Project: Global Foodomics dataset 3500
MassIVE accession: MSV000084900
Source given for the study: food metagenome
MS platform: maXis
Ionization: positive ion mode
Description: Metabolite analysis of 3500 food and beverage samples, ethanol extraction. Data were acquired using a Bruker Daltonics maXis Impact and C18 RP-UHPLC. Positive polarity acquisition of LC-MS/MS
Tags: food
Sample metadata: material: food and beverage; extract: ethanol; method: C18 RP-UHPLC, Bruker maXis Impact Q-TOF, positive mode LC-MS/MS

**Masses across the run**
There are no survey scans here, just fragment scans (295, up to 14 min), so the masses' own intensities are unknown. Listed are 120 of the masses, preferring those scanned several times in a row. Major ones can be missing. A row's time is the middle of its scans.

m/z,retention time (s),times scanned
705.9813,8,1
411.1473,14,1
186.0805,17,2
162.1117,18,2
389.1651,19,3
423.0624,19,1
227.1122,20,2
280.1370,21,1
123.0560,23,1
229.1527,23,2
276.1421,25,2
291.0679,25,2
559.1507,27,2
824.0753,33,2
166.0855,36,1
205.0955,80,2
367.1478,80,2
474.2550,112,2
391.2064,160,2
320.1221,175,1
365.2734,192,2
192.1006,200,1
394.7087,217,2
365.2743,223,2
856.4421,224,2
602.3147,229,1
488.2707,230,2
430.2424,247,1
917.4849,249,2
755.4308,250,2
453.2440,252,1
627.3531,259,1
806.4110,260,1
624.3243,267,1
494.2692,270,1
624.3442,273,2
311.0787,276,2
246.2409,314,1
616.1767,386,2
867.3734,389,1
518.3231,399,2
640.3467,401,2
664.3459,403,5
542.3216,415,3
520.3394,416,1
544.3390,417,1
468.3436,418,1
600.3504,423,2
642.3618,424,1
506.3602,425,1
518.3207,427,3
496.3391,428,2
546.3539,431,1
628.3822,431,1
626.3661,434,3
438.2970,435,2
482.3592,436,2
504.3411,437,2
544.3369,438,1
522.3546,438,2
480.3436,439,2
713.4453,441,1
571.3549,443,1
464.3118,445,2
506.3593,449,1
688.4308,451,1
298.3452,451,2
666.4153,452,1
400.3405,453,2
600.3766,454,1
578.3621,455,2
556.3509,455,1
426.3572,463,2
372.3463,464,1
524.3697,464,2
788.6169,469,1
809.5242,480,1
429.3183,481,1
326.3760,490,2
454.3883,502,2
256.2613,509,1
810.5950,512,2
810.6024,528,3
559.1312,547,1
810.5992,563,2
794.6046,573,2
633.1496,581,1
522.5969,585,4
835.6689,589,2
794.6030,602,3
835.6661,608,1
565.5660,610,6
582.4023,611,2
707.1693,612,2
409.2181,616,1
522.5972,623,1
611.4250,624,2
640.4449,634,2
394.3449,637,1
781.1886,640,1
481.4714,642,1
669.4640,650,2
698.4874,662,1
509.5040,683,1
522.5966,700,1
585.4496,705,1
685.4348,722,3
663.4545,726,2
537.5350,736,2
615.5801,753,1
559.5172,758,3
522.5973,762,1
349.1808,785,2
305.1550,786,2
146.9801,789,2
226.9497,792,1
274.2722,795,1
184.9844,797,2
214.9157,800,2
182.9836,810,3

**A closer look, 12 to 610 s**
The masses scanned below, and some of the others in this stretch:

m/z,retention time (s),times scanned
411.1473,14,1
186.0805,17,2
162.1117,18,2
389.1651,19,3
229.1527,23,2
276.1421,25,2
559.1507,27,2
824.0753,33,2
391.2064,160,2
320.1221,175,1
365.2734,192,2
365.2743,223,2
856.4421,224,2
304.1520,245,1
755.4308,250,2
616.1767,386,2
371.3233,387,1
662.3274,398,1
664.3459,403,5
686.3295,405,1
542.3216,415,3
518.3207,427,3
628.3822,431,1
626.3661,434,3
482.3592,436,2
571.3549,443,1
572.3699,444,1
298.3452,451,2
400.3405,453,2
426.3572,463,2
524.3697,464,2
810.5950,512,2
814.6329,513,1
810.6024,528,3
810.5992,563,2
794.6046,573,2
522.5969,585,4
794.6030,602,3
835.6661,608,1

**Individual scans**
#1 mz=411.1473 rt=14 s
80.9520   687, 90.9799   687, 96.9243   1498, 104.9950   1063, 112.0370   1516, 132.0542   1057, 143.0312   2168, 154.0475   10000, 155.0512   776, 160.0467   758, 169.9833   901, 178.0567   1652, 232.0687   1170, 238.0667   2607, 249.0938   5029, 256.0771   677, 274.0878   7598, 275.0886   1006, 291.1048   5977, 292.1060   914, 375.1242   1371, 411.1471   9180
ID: C15H24N4NaO8+; most likely C15H24N4O8 as [M+Na]+. No structure assigned. Another ion of the same compound would help confirm this.
Peak assignments:
90.9799 C3NaO2+
104.9950 C4H2NaO2+
112.0370 C3H7NNaO2+
154.0475 C5H9NNaO3+
160.0467 C6H7N3NaO+
169.9833 C4N3O5+
178.0567 C6H9N3NaO2+
232.0687 C9H11N3NaO3+
411.1471 C15H24N4NaO8+ precursor

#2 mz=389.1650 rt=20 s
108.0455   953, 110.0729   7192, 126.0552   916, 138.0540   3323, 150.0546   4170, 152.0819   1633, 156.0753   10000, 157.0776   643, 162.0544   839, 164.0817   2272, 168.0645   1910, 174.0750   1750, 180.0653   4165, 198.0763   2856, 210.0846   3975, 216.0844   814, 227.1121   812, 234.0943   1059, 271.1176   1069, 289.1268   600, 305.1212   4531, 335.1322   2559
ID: Elutes with scan 1, and together they fit one molecule, C15H24N4O8, as [M+Na]+ there and [M+H]+ here. So this ion is probably C15H25N4O8+.
Possible structures for C15H24N4O8 [M+H]+ (probability):
17% O=C(CCNCC(=O)C(O)C(O)C(O)CO)NC(Cc1cnc[nH]1)C(=O)O (in silico)
3% O=C(CCNCC1(O)OC(CO)C(O)C1O)NC(Cc1cnc[nH]1)C(=O)O (in silico)
80% none of these
Peak assignments:
108.0455 C6H6NO+
126.0552 C6H8NO2+
138.0540 C7H8NO2+
150.0546 C8H8NO2+
152.0819 C7H10N3O+
156.0753 C6H10N3O2+
162.0544 C9H8NO2+
164.0817 C8H10N3O+
168.0645 C8H10NO3+
174.0750 C7H12NO4+
180.0653 C9H10NO3+
198.0763 C9H12NO4+

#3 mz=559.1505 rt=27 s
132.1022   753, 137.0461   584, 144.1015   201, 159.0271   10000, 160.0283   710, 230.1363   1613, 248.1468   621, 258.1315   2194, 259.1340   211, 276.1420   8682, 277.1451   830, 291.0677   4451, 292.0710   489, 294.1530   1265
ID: The ion is C20H24N8NaO10+. Class: Purine nucleosides.
Peak assignments:
132.1022 C6H14NO2+
137.0461 C5H5N4O+

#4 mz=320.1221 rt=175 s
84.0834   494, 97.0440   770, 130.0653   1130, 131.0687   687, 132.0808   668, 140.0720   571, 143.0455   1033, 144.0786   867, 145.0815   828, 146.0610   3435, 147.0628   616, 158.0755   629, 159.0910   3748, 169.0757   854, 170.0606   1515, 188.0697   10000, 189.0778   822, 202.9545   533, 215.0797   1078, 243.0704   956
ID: Tentatively aspartyltryptophan, NC(CC(=O)O)C(=O)NC(Cc1c[nH]c2ccccc12)C(=O)O or a related isomer (C15H17N3O5, [M+H]+). Class: Carboxylic acids and derivatives.
Peak assignments:
130.0653 C9H8N+
132.0808 C9H10N+
143.0455 C5H7N2O3+
146.0610 C9H8NO+
159.0910 C10H11N2+
169.0757 C11H9N2+
170.0606 C11H8NO+
188.0697 C11H10NO2+
215.0797 C12H11N2O2+

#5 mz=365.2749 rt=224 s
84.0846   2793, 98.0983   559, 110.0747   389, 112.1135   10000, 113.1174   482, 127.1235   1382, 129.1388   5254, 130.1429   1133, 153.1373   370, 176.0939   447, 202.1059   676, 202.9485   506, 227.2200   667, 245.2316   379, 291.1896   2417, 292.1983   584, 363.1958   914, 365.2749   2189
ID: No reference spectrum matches. Formula: undetermined. Low-mass fragments fit 129.1388 C7H17N2+, 127.1235 C7H15N2+.

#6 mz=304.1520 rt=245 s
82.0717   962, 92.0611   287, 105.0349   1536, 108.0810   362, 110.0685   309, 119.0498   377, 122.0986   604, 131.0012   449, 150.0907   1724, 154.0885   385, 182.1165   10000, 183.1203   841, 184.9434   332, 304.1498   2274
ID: Level 2: Cocaine | C17H21NO4 | [M+H]+ | COC(=O)C1C(OC(=O)c2ccccc2)CC2CCC1N2C. (Benzenoids > Benzene and substituted derivatives).
Peak assignments:
119.0498 C8H7O+
150.0907 C9H12NO+
182.1165 C10H16NO2+ (piece *C1CC2CCC(C1C(=O)OC)N2C)

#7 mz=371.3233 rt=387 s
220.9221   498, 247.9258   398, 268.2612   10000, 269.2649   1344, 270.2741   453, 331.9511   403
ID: Ion formula probably C21H43N2O3+.
Peak assignments:
268.2612 C17H34NO+

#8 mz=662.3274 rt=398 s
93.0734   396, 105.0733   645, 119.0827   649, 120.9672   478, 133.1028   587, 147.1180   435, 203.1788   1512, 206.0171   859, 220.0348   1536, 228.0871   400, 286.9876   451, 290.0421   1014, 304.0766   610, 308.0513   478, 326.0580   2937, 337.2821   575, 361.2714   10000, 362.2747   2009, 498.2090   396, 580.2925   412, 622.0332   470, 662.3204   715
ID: C29H54NNaO12P+; most likely C29H54NO12P as [M+Na]+. No structure assigned. Class: Glycerophospholipids. Another ion of the same compound would help confirm this.
Peak assignments:
120.9672 C2H2O4P+
147.1180 C11H15+
203.1788 C15H23+
206.0171 C4H10NNaO5P+
228.0871 C10H14NO5+
580.2925 C26H47NO11P+
662.3204 C29H54NNaO12P+ precursor

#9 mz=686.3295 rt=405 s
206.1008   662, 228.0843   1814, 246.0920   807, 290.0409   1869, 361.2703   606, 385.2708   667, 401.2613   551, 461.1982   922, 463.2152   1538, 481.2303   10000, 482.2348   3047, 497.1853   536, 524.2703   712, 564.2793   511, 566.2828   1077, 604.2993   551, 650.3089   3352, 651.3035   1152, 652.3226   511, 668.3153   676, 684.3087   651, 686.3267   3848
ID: C31H54NNaO12P+; most likely C31H54NO12P as [M+Na]+. No structure assigned. Another ion of the same compound would help confirm this.
Peak assignments:
206.1008 C8H16NO5+
668.3153 C31H52NNaO11P+
686.3267 C31H54NNaO12P+ precursor

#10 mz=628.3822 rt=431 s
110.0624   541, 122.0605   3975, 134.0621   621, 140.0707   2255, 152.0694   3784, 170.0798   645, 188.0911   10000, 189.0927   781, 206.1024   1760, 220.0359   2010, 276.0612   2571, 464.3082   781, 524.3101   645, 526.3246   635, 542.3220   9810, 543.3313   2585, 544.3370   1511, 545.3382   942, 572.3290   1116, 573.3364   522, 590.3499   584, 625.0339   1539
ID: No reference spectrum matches. Candidate ion formulas, none certain: C36H54NO8+ 0.13.

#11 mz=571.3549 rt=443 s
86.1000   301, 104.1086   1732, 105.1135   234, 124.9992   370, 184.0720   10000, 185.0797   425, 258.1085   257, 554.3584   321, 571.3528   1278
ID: The ion is C28H54NNaO7P+. Class: Glycerophospholipids. What was isolated is the M+1 isotope of that ion.

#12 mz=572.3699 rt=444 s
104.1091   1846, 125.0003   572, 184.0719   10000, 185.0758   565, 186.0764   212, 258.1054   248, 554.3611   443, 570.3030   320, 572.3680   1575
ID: C30H54NO7P, seen as [M+H]+: LPC 22:4. The chain is known only by its carbons and double bonds. Compound class: lysophosphatidylcholine.
Peak assignments:
125.0003 C2H6O4P+
184.0719 C5H15NO4P+
554.3611 C30H53NO6P+
572.3680 C30H55NO7P+ precursor

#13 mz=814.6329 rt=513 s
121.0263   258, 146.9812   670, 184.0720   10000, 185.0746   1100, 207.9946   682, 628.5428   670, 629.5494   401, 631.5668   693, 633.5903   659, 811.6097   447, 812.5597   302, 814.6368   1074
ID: C46H89NO8P+; most likely C46H88NO8P as [M+H]+. No structure assigned. Class: Glycerophospholipids.
Peak assignments:
184.0720 C5H15NO4P+
628.5428 C37H75NO4P+
629.5494 C41H73O4+
631.5668 C41H75O4+
814.6368 C46H89NO8P+ precursor

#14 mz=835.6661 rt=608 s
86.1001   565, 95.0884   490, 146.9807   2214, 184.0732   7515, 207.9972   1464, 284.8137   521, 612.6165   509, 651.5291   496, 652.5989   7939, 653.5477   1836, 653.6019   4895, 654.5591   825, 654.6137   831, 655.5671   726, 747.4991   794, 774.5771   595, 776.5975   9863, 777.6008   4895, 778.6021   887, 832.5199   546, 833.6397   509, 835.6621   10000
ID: [M+Na]+ of SM 42:2;O2, C47H93N2O6P.
Peak assignments:
207.9972 C3H8NNaO6P+
776.5975 C44H84NNaO6P+
835.6621 C47H93N2NaO6P+ precursor

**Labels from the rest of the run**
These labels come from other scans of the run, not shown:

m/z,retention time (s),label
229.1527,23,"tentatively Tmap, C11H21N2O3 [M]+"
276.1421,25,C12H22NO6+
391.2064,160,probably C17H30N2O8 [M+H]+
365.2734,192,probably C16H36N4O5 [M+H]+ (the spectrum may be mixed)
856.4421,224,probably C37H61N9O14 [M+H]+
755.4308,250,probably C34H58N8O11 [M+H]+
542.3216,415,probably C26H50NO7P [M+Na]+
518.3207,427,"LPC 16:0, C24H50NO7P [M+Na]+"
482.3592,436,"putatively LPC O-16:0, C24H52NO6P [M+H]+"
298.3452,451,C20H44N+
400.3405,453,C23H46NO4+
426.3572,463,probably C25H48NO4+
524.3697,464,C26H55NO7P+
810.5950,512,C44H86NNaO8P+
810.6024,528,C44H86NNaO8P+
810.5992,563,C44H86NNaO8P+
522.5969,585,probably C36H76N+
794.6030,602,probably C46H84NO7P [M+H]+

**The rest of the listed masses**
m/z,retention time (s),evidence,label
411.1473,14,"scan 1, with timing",probably [M+Na]+ of the molecule that gives 389.1651 (C15H24N4O8)
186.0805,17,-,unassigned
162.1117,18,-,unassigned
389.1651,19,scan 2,probably C15H24N4O8 [M+H]+
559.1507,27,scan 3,C20H24N8NaO10+
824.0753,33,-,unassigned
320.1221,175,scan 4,"tentatively aspartyltryptophan or an isomer, C15H17N3O5 [M+H]+"
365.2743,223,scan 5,unassigned
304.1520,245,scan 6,"putatively Cocaine, C17H21NO4 [M+H]+"
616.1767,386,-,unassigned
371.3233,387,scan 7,tentatively C21H43N2O3+
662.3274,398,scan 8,probably C29H54NO12P [M+Na]+
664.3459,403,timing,probably [M+H]+ of the molecule that gives 686.3295 (C31H54NO12P)
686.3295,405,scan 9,probably C31H54NO12P [M+Na]+
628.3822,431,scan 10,unassigned
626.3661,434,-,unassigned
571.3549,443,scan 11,perhaps an isotope peak of C28H54NNaO7P+
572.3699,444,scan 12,"putatively LPC 22:4, C30H54NO7P [M+H]+"
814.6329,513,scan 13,probably C46H88NO8P [M+H]+
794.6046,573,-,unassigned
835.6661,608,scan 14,"SM 42:2;O2, C47H93N2O6P [M+Na]+"

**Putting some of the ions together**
- At 19 s, 2 masses probably come from one molecule, C15H24N4O8: 389.1651 [M+H]+ and 411.1473 [M+Na]+.
- At 405 s, 2 masses probably come from one molecule, C31H54NO12P: 686.3295 [M+Na]+ and 664.3459 [M+H]+.